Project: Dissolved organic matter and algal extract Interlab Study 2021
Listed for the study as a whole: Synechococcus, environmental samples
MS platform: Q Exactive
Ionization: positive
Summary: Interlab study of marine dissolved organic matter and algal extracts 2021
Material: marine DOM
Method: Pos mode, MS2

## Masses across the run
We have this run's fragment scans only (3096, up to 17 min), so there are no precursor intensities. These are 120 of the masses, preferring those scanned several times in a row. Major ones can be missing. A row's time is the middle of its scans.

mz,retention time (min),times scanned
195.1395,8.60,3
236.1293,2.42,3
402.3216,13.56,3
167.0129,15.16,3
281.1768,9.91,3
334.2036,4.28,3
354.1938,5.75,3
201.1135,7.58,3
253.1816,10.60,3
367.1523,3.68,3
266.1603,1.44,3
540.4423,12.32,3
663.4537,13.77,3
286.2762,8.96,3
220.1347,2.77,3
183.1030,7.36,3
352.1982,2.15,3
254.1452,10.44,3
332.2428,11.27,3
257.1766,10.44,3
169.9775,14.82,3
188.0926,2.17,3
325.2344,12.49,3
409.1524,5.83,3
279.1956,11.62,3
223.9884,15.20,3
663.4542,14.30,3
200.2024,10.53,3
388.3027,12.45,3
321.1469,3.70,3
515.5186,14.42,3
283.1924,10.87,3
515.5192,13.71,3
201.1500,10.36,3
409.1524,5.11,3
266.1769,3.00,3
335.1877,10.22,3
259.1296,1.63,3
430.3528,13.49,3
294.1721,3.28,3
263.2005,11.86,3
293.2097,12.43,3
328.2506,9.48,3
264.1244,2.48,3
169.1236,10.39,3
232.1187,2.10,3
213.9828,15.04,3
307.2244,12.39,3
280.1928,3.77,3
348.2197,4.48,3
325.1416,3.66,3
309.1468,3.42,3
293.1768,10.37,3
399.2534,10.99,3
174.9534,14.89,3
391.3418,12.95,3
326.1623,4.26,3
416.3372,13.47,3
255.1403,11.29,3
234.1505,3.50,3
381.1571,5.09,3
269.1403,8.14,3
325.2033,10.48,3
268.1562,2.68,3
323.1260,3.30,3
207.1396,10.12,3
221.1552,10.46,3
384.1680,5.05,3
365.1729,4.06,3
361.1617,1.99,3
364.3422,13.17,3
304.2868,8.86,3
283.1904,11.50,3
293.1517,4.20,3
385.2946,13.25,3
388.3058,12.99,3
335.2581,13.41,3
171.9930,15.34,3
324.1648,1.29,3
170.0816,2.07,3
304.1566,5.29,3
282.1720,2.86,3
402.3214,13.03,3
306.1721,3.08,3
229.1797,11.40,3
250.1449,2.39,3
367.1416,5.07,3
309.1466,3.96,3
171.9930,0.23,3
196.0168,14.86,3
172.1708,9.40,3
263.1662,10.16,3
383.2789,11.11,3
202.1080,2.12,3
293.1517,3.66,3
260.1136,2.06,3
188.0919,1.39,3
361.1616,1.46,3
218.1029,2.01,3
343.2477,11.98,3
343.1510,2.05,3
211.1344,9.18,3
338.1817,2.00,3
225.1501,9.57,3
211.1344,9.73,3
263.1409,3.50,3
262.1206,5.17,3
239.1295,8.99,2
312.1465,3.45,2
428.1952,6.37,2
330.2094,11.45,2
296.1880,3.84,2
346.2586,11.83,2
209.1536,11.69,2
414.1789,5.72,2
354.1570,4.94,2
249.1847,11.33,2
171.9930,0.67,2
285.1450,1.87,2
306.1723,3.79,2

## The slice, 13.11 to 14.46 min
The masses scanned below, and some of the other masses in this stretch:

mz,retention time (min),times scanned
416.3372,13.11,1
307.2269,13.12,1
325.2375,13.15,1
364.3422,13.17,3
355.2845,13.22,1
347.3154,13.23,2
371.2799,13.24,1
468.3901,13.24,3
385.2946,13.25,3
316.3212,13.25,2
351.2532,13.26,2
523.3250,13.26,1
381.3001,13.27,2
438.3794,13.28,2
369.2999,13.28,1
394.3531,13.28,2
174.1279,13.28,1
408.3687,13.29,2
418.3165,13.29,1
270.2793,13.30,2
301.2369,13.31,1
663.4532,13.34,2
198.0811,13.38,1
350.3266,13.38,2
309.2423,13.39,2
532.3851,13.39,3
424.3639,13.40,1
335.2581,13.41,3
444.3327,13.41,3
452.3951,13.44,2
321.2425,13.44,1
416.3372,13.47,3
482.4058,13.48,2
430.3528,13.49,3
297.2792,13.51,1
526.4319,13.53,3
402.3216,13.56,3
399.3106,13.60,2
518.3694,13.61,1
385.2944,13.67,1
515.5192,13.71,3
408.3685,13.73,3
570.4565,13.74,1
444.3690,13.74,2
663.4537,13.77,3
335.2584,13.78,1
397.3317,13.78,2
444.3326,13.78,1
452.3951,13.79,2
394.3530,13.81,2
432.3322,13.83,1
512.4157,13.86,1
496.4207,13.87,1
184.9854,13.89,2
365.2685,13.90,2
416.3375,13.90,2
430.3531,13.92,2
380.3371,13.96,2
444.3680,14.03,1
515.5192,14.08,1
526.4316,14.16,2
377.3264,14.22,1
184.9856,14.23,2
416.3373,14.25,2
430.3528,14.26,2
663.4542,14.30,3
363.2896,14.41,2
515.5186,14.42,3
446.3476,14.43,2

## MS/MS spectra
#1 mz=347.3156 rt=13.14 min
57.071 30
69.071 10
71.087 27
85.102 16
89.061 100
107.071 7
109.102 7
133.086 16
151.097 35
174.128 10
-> [M+H]+ of C20H42O4; a weak lead is 2-[2-(2-tetradecoxyethoxy)ethoxy]ethanol, CCCCCCCCCCCCCCOCCOCCOCCO or something close to it. Likely class: Organooxygen compounds.
Fragment ions:
109.102 C8H13+
107.071 C4H11O3+
85.102 C6H13+
71.087 C5H11+
69.071 C5H9+
57.071 C4H9+

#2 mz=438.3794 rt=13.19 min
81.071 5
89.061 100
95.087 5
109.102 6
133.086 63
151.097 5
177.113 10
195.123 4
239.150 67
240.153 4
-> Ion C23H52NO6+, likely [M+NH4]+ of C23H48O6; structure open. Likely class: Organooxygen compounds.
Fragment ions:
151.097 C6H15O4+
109.102 C8H13+
95.087 C7H11+
81.071 C6H9+

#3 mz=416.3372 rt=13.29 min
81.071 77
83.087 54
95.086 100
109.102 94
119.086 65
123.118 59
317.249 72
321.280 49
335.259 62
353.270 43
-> Ion C23H46NO5+, likely [M+NH4]+ of C23H42O5; structure open.
Fragment ions:
123.118 C9H15+
119.086 C9H11+
109.102 C8H13+
95.086 C7H11+
83.087 C6H11+
81.071 C6H9+

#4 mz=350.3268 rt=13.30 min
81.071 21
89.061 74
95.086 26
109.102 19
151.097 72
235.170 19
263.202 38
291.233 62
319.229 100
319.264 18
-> Fragments with one fitting formula: 109.102 C8H13+, 95.086 C7H11+, 89.061 C4H9O2+, 81.071 C6H9+. Commonly read as 89.061 (polyethylene glycol unit), though other structures fit.

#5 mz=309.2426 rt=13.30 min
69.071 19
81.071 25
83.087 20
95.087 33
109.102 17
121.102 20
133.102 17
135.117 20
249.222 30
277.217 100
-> Ion formula C19H33O3+; adduct and structure open. Likely class: Fatty Acyls.
Fragment ions:
135.117 C10H15+
109.102 C8H13+
95.087 C7H11+
83.087 C6H11+
81.071 C6H9+
69.071 C5H9+

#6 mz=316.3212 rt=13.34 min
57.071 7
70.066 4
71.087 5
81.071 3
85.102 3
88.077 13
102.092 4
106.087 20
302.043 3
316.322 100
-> Fragments with one fitting formula: 106.087 C4H12NO2+, 88.077 C4H10NO+, 85.102 C6H13+, 81.071 C6H9+, 71.087 C5H11+, 70.066 C4H8N+, 57.071 C4H9+. Commonly read as 70.066 (proline immonium), though other structures fit.

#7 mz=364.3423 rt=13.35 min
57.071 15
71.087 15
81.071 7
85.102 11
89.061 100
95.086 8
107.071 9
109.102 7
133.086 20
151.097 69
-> This mass peaks at the same time as that of scan 1, and the two masses fit one molecule, C20H42O4, as [M+H]+ there and [M+NH4]+ here. So this ion is probably C20H46NO4+.
Fragment ions:
109.102 C8H13+
107.071 C4H11O3+
95.086 C7H11+
85.102 C6H13+
81.071 C6H9+
71.087 C5H11+
57.071 C4H9+
Structure candidates for C20H42O4 [M+NH4]+, most likely first:
2-[2-(2-tetradecoxyethoxy)ethoxy]ethanol, CCCCCCCCCCCCCCOCCOCCOCCO: 44%
2-[2-(2-tetradecan-2-yloxyethoxy)ethoxy]ethanol, CCCCCCCCCCCCC(C)OCCOCCOCCO: 6%
something else: 50%

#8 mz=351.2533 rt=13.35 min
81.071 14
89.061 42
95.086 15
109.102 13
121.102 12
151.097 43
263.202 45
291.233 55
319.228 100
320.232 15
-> Ion C21H35O4+, likely [M+H]+ of C21H34O4; structure open.

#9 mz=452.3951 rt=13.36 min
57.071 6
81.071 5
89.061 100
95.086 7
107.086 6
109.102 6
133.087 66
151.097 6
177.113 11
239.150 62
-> [M+NH4]+ of C24H50O6; probably CCCCCCCCCCCCCCOCCOCCOCCOCCOCCO or a near isomer. Likely class: Organooxygen compounds.
Fragment ions:
151.097 C6H15O4+
109.102 C8H13+
107.086 C8H11+
95.086 C7H11+
81.071 C6H9+
57.071 C4H9+

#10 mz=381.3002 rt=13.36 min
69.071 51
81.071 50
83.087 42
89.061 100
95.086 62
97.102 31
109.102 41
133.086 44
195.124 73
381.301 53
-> Ion formula probably C21H42NaO4+. This spectrum alone may not be enough to confirm it.
Fragment ions:
381.301 precursor
109.102 C8H13+
97.102 C7H13+
95.086 C7H11+
83.087 C6H11+
81.071 C6H9+
69.071 C5H9+

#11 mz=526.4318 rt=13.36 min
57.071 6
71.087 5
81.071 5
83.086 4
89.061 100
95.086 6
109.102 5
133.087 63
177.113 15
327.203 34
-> Ion C27H60NO8+, likely [M+NH4]+ of C27H56O8; structure open. Likely class: Organooxygen compounds.
Fragment ions:
109.102 C8H13+
95.086 C7H11+
81.071 C6H9+
71.087 C5H11+
57.071 C4H9+
Structure candidates for C27H56O8 [M+NH4]+, most likely first:
CCCCCCCCCCCCCOCCOCCOCCOCCOCCOCCOCCO: 19%
CCCCCCCCCCCC(C)OCCOCCOCCOCCOCCOCCOCCO (in silico): 10%
something else: 71%

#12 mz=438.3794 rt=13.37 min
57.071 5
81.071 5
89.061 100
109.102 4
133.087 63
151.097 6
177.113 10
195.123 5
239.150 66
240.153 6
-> Ion C23H52NO6+, likely [M+NH4]+ of C23H48O6; structure open. Likely class: Organooxygen compounds.
Fragment ions:
151.097 C6H15O4+
109.102 C8H13+
81.071 C6H9+
57.071 C4H9+
Structure candidates for C23H48O6 [M+NH4]+, most likely first:
2-[2-[2-[2-(2-tridecoxyethoxy)ethoxy]ethoxy]ethoxy]ethanol, CCCCCCCCCCCCCOCCOCCOCCOCCOCCO: 20%
CCCCCCCCCCCC(C)OCCOCCOCCOCCOCCO (in silico): 11%
something else: 69%

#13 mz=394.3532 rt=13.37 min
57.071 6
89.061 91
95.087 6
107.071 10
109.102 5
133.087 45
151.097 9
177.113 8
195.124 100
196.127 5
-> Ion C21H48NO5+, likely [M+NH4]+ of C21H44O5; structure open. Likely class: Organooxygen compounds.
Fragment ions:
151.097 C6H15O4+
109.102 C8H13+
107.071 C4H11O3+
95.087 C7H11+
57.071 C4H9+
Structure candidates for C21H44O5 [M+NH4]+, most likely first:
2-[2-[2-(2-tridecoxyethoxy)ethoxy]ethoxy]ethanol, CCCCCCCCCCCCCOCCOCCOCCOCCO: 13%
2-[2-[2-(2-tridecan-7-yloxyethoxy)ethoxy]ethoxy]ethanol, CCCCCCC(CCCCCC)OCCOCCOCCOCCO: 6%
CCCCCCCCCCCC(C)OCCOCCOCCOCCO (in silico): 4%
something else: 77%

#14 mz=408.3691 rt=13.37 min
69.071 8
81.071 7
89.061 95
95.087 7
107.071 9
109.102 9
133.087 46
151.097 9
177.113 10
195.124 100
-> Ion formula C22H50NO5+; adduct and structure open. Likely class: Organooxygen compounds.
Fragment ions:
151.097 C6H15O4+
109.102 C8H13+
107.071 C4H11O3+
95.087 C7H11+
81.071 C6H9+
69.071 C5H9+

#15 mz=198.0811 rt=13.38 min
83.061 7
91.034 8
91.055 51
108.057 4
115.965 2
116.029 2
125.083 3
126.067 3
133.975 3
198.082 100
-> Ion C7H12N5S+, likely [M+H]+ of C7H11N5S; structure open. Likely class: Triazines.
Fragment ions:
198.082 precursor
125.083 C5H9N4+
116.029 C3H6N3S+
108.057 C5H6N3+
91.034 C2H7N2S+
83.061 C4H7N2+
Structure candidates for C7H11N5S [M+H]+, most likely first:
2-N-cyclopropyl-6-methylsulfanyl-1,3,5-triazine-2,4-diamine, CSc1nc(N)nc(NC2CC2)n1: 10%
6-methylsulfanyl-2-N-prop-2-enyl-1,3,5-triazine-2,4-diamine, C=CCNc1nc(N)nc(SC)n1: 10%
something else: 80%

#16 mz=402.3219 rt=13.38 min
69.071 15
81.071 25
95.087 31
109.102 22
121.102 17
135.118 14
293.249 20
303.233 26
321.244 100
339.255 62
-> Ion formula probably C22H44NO5+. This scan alone may not settle the call.

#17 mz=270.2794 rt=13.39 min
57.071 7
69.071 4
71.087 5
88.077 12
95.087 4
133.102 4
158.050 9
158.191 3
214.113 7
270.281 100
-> Ion formula probably C17H36NO+. This scan alone may not settle the call.
Fragment ions:
270.281 precursor
95.087 C7H11+
88.077 C4H10NO+
71.087 C5H11+
69.071 C5H9+
57.071 C4H9+

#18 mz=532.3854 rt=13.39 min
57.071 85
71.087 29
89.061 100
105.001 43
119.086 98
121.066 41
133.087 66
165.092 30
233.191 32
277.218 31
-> Ion formula probably C28H54NO8+. This scan alone may not settle the call.
Fragment ions:
277.218 C18H29O2+
121.066 C8H9O+
119.086 C9H11+
71.087 C5H11+
57.071 C4H9+
Structure candidates for C28H50O8 [M+NH4]+, most likely first:
CC(C)(C)CC(C)(C)c1ccc(OCCOCCOCCOCCOCCOCCOCCO)cc1: 7%
CCCCCCCCc1ccc(OCCOCCOCCOCCOCCOCCOCCO)cc1: 5%
something else: 88%

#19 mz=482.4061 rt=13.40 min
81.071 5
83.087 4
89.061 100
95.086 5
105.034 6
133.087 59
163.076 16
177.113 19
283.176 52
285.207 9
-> Ion C25H56NO7+, likely [M+NH4]+ of C25H52O7; structure open. Likely class: Organooxygen compounds. This scan alone may not settle the call.
Fragment ions:
105.034 C7H5O+
95.086 C7H11+
83.087 C6H11+
81.071 C6H9+
Structure candidates for C25H52O7 [M+NH4]+, most likely first:
CCCCCCCCCCCCCOCCOCCOCCOCCOCCOCCO: 22%
CCCCCCCCCCCC(C)OCCOCCOCCOCCOCCOCCO (in silico): 5%
something else: 73%

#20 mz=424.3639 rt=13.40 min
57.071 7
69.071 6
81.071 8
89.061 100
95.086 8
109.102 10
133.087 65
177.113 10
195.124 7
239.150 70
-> [M+NH4]+ of C22H46O6; probably Laureth-5, CCCCCCCCCCCCOCCOCCOCCOCCOCCO or a near isomer. Likely class: Organooxygen compounds.
Fragment ions:
109.102 C8H13+
95.086 C7H11+
81.071 C6H9+
69.071 C5H9+
57.071 C4H9+
Structure candidates for C22H46O6 [M+NH4]+, most likely first:
Laureth-5, CCCCCCCCCCCCOCCOCCOCCOCCOCCO: 19%
CCCCCCCCCCC(C)OCCOCCOCCOCCOCCO: 8%
CCCCCCCCCC(CC)OCCOCCOCCOCCOCCO: 5%
something else: 68%

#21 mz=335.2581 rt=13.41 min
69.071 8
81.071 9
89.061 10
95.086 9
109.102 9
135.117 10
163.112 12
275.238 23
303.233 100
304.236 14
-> Precursor loses CH4O to 303.233, C2H4O2 to 275.238. Fragments with one fitting formula: 109.102 C8H13+, 95.086 C7H11+, 89.061 C4H9O2+, 81.071 C6H9+, 69.071 C5H9+.

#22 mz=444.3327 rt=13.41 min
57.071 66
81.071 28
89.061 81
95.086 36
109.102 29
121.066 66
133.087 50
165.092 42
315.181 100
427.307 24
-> Ion formula C24H46NO6+; adduct and structure open.
Fragment ions:
121.066 C8H9O+
109.102 C8H13+
95.086 C7H11+
81.071 C6H9+
57.071 C4H9+

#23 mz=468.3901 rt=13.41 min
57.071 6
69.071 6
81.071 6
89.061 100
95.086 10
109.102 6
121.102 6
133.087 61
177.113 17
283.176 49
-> Ion C24H54NO7+, likely [M+NH4]+ of C24H50O7; structure open. Likely class: Organooxygen compounds.
Fragment ions:
109.102 C8H13+
95.086 C7H11+
81.071 C6H9+
69.071 C5H9+
57.071 C4H9+
Structure candidates for C24H50O7 [M+NH4]+, most likely first:
Hexaethylene glycol monododecyl ether, CCCCCCCCCCCCOCCOCCOCCOCCOCCOCCO: 38%
CCCCCCCCCCC(C)OCCOCCOCCOCCOCCOCCO (in silico): 5%
something else: 57%

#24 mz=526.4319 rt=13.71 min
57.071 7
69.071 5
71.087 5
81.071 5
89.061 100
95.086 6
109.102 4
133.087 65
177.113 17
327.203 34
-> Ion C27H60NO8+, likely [M+NH4]+ of C27H56O8; structure open. Likely class: Organooxygen compounds.
Fragment ions:
109.102 C8H13+
95.086 C7H11+
81.071 C6H9+
71.087 C5H11+
69.071 C5H9+
57.071 C4H9+
Structure candidates for C27H56O8 [M+NH4]+, most likely first:
CCCCCCCCCCCCCOCCOCCOCCOCCOCCOCCOCCO: 19%
CCCCCCCCCCCC(C)OCCOCCOCCOCCOCCOCCOCCO (in silico): 10%
something else: 71%

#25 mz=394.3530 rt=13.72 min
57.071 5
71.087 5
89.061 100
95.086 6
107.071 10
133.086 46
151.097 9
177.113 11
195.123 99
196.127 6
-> Ion C21H48NO5+, likely [M+NH4]+ of C21H44O5; structure open. Likely class: Organooxygen compounds.
Fragment ions:
107.071 C4H11O3+
95.086 C7H11+
71.087 C5H11+
57.071 C4H9+
Structure candidates for C21H44O5 [M+NH4]+, most likely first:
2-[2-[2-(2-tridecoxyethoxy)ethoxy]ethoxy]ethanol, CCCCCCCCCCCCCOCCOCCOCCOCCO: 13%
2-[2-[2-(2-tridecan-7-yloxyethoxy)ethoxy]ethoxy]ethanol, CCCCCCC(CCCCCC)OCCOCCOCCOCCO: 6%
CCCCCCCCCCCC(C)OCCOCCOCCOCCO (in silico): 4%
something else: 77%

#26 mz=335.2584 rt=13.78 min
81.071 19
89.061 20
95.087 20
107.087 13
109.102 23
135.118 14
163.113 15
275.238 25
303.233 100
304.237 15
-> Ion formula C21H35O3+; adduct and structure open.

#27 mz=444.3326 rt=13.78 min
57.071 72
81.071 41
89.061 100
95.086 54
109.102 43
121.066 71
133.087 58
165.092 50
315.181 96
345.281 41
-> [M+NH4]+ of C24H42O6; a weak lead is CC(C)(C)CC(C)(C)c1ccc(OCCOCCOCCOCCOCCO)cc1 or something close to it.
Fragment ions:
165.092 C10H13O2+
121.066 C8H9O+
109.102 C8H13+
95.086 C7H11+
81.071 C6H9+
57.071 C4H9+
Structure candidates for C24H42O6 [M+NH4]+, most likely first:
CC(C)(C)CC(C)(C)c1ccc(OCCOCCOCCOCCOCCO)cc1: 40%
something else: 60%

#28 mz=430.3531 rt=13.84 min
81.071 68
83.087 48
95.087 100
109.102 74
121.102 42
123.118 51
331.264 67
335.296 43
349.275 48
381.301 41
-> Ion C24H48NO5+, likely [M+NH4]+ of C24H44O5; structure open.
Fragment ions:
123.118 C9H15+
109.102 C8H13+
95.087 C7H11+
83.087 C6H11+
81.071 C6H9+

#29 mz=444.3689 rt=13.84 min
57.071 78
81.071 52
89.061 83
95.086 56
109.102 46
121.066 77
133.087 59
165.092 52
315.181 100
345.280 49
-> Ion C25H50NO5+, likely [M+NH4]+ of C25H46O5; structure open. This scan alone may not settle the call.
Fragment ions:
165.092 C10H13O2+
121.066 C8H9O+
109.102 C8H13+
95.086 C7H11+
81.071 C6H9+
57.071 C4H9+

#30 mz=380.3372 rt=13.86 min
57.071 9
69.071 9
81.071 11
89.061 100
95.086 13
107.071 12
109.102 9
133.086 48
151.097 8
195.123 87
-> [M+NH4]+ of C20H42O5; probably 3,6,9,12-Tetraoxatetracosan-1-ol, CCCCCCCCCCCCOCCOCCOCCOCCO or a near isomer. Likely class: Organooxygen compounds.
Fragment ions:
109.102 C8H13+
107.071 C4H11O3+
95.086 C7H11+
81.071 C6H9+
69.071 C5H9+
57.071 C4H9+
Structure candidates for C20H42O5 [M+NH4]+, most likely first:
3,6,9,12-Tetraoxatetracosan-1-ol, CCCCCCCCCCCCOCCOCCOCCOCCO: 47%
2-[2-[2-(2-dodecan-2-yloxyethoxy)ethoxy]ethoxy]ethanol, CCCCCCCCCCC(C)OCCOCCOCCOCCO: 9%
2-[2-[2-(2-dodecan-3-yloxyethoxy)ethoxy]ethoxy]ethanol, CCCCCCCCCC(CC)OCCOCCOCCOCCO: 6%
something else: 38%

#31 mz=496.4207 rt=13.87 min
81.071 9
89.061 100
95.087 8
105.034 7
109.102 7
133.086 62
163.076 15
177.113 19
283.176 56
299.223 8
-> Ion formula probably C26H58NO7+.
Fragment ions:
109.102 C8H13+
105.034 C7H5O+
95.087 C7H11+
81.071 C6H9+
Structure candidates for C26H54O7 [M+NH4]+, most likely first:
3,6,9,12,15,18-Hexaoxadotriacontan-1-ol, CCCCCCCCCCCCCCOCCOCCOCCOCCOCCOCCO: 41%
something else: 59%

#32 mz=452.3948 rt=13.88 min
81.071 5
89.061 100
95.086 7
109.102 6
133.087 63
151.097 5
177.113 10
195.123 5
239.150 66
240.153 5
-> [M+NH4]+ of C24H50O6; probably CCCCCCCCCCCCCCOCCOCCOCCOCCOCCO or a near isomer. Likely class: Organooxygen compounds.
Fragment ions:
109.102 C8H13+
95.086 C7H11+
81.071 C6H9+

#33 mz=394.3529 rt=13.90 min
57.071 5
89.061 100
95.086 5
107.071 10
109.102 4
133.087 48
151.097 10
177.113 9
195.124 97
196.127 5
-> Ion C21H48NO5+, likely [M+NH4]+ of C21H44O5; structure open. Likely class: Organooxygen compounds.
Fragment ions:
151.097 C6H15O4+
109.102 C8H13+
107.071 C4H11O3+
95.086 C7H11+
57.071 C4H9+
Structure candidates for C21H44O5 [M+NH4]+, most likely first:
2-[2-[2-(2-tridecoxyethoxy)ethoxy]ethoxy]ethanol, CCCCCCCCCCCCCOCCOCCOCCOCCO: 13%
2-[2-[2-(2-tridecan-7-yloxyethoxy)ethoxy]ethoxy]ethanol, CCCCCCC(CCCCCC)OCCOCCOCCOCCO: 6%
CCCCCCCCCCCC(C)OCCOCCOCCOCCO (in silico): 4%
something else: 77%

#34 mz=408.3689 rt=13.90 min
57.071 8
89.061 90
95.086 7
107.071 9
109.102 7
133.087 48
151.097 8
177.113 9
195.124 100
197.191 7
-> Ion formula C22H50NO5+; adduct and structure open. Likely class: Organooxygen compounds.
Fragment ions:
151.097 C6H15O4+
109.102 C8H13+
107.071 C4H11O3+
95.086 C7H11+
57.071 C4H9+

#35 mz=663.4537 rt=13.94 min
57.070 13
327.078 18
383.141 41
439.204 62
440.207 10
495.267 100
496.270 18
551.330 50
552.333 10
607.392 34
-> Precursor loses C4H8 to 607.392. Fragments with one fitting formula: 57.070 C4H9+.

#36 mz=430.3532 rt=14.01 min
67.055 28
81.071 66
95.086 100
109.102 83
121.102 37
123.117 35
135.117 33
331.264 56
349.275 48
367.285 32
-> Ion C24H48NO5+, likely [M+NH4]+ of C24H44O5; structure open.
Fragment ions:
123.117 C9H15+
109.102 C8H13+
95.086 C7H11+
81.071 C6H9+
67.055 C5H7+

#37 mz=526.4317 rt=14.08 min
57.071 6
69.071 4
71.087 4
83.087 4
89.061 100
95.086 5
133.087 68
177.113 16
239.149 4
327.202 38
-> Ion C27H60NO8+, likely [M+NH4]+ of C27H56O8; structure open. Likely class: Organooxygen compounds.
Fragment ions:
95.086 C7H11+
83.087 C6H11+
71.087 C5H11+
69.071 C5H9+
57.071 C4H9+
Structure candidates for C27H56O8 [M+NH4]+, most likely first:
CCCCCCCCCCCCCOCCOCCOCCOCCOCCOCCOCCO: 19%
CCCCCCCCCCCC(C)OCCOCCOCCOCCOCCOCCOCCO (in silico): 10%
something else: 71%

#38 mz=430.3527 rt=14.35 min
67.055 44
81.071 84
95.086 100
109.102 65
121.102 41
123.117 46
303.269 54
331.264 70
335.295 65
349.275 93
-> Ion C24H48NO5+, likely [M+NH4]+ of C24H44O5; structure open.
Fragment ions:
123.117 C9H15+
109.102 C8H13+
95.086 C7H11+
81.071 C6H9+
67.055 C5H7+

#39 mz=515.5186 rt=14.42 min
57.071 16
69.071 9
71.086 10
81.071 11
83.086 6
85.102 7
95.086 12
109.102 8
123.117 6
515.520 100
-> C31H67N2O3+ fits the precursor's mass; [M+H]+ of C31H66N2O3. Structure not assigned.
Fragment ions:
515.520 precursor
123.117 C9H15+
109.102 C8H13+
95.086 C7H11+
85.102 C6H13+
83.086 C6H11+
81.071 C6H9+
71.086 C5H11+
69.071 C5H9+
57.071 C4H9+

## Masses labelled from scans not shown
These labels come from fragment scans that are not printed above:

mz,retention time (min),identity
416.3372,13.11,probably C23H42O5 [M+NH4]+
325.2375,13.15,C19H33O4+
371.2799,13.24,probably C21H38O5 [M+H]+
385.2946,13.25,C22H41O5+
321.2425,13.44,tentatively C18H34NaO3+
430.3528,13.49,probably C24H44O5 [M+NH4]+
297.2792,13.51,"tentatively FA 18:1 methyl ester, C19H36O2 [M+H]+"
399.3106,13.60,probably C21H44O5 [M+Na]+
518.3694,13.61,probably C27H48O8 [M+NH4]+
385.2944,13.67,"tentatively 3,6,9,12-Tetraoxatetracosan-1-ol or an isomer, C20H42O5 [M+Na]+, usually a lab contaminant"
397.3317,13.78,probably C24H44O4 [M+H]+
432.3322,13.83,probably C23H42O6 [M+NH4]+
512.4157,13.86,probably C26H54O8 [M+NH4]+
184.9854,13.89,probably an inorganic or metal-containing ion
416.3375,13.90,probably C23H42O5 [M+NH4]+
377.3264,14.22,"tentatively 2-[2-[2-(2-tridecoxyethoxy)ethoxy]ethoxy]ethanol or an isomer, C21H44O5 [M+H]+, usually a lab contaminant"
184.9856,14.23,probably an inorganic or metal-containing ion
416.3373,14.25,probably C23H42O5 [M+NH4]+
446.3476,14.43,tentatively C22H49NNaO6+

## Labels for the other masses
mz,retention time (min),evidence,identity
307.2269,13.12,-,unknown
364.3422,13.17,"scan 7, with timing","probably [M+NH4]+ of the molecule that gives 347.3154 (tentatively 2-[2-(2-tetradecoxyethoxy)ethoxy]ethanol or an isomer), usually a lab contaminant"
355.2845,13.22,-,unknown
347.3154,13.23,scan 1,"tentatively 2-[2-(2-tetradecoxyethoxy)ethoxy]ethanol or an isomer, C20H42O4 [M+H]+, usually a lab contaminant"
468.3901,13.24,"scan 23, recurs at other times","probably C24H50O7 [M+NH4]+ (perhaps background, or a peak's tail)"
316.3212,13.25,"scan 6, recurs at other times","unknown (perhaps background, or a peak's tail)"
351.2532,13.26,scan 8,probably C21H34O4 [M+H]+
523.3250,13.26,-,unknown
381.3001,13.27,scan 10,tentatively C21H42NaO4+
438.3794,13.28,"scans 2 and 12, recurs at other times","probably C23H48O6 [M+NH4]+ (perhaps background, or a peak's tail)"
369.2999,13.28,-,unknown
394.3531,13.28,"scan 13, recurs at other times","probably C21H44O5 [M+NH4]+ (perhaps background, or a peak's tail)"
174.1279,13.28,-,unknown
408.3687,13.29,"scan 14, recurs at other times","C22H50NO5+ (perhaps background, or a peak's tail)"
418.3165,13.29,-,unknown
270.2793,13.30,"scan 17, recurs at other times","tentatively C17H36NO+ (perhaps background, or a peak's tail)"
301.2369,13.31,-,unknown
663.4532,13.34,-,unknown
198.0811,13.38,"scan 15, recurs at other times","probably C7H11N5S [M+H]+ (perhaps background, or a peak's tail)"
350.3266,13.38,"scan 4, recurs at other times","unknown (perhaps background, or a peak's tail)"
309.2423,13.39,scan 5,C19H33O3+
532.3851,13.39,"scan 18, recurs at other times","tentatively C28H54NO8+ (perhaps background, or a peak's tail)"
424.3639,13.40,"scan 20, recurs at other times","likely Laureth-5 or an isomer, C22H46O6 [M+NH4]+, usually a lab contaminant (perhaps background, or a peak's tail)"
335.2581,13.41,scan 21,unknown
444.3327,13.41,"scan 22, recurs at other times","C24H46NO6+ (perhaps background, or a peak's tail)"
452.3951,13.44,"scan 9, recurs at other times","likely CCCCCCCCCCCCCCOCCOCCOCCOCCOCCO or an isomer, C24H50O6 [M+NH4]+, usually a lab contaminant (perhaps background, or a peak's tail)"
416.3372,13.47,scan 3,probably C23H42O5 [M+NH4]+
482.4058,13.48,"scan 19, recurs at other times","probably C25H52O7 [M+NH4]+ (perhaps background, or a peak's tail)"
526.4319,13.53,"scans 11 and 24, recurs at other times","probably C27H56O8 [M+NH4]+ (perhaps background, or a peak's tail)"
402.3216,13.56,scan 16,tentatively C22H44NO5+
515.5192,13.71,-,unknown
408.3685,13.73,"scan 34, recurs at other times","C22H50NO5+ (perhaps background, or a peak's tail)"
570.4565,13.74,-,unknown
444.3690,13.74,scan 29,probably C25H46O5 [M+NH4]+
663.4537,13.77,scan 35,unknown
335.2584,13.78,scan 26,probably C21H35O3+
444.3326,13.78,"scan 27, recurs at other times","tentatively CC(C)(C)CC(C)(C)c1ccc(OCCOCCOCCOCCOCCO)cc1 or an isomer, C24H42O6 [M+NH4]+, usually a lab contaminant (perhaps background, or a peak's tail)"
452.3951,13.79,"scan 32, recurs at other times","likely CCCCCCCCCCCCCCOCCOCCOCCOCCOCCO or an isomer, C24H50O6 [M+NH4]+, usually a lab contaminant (perhaps background, or a peak's tail)"
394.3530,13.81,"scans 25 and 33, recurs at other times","probably C21H44O5 [M+NH4]+ (perhaps background, or a peak's tail)"
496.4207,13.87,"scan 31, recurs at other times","tentatively C26H58NO7+ (perhaps background, or a peak's tail)"
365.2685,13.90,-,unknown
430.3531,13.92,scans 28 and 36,probably C24H44O5 [M+NH4]+
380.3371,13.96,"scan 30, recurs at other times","likely 3,6,9,12-Tetraoxatetracosan-1-ol or an isomer, C20H42O5 [M+NH4]+, usually a lab contaminant (perhaps background, or a peak's tail)"
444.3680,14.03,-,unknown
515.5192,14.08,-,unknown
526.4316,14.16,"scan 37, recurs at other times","probably C27H56O8 [M+NH4]+ (perhaps background, or a peak's tail)"
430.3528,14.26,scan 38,probably C24H44O5 [M+NH4]+
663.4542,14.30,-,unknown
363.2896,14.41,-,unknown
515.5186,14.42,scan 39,probably C31H66N2O3 [M+H]+

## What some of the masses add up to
- At 13.23 min, 2 masses probably come from one molecule, tentatively 2-[2-(2-tetradecoxyethoxy)ethoxy]ethanol or an isomer (C20H42O4), usually a lab contaminant: 347.3154 [M+H]+ and 364.3422 [M+NH4]+.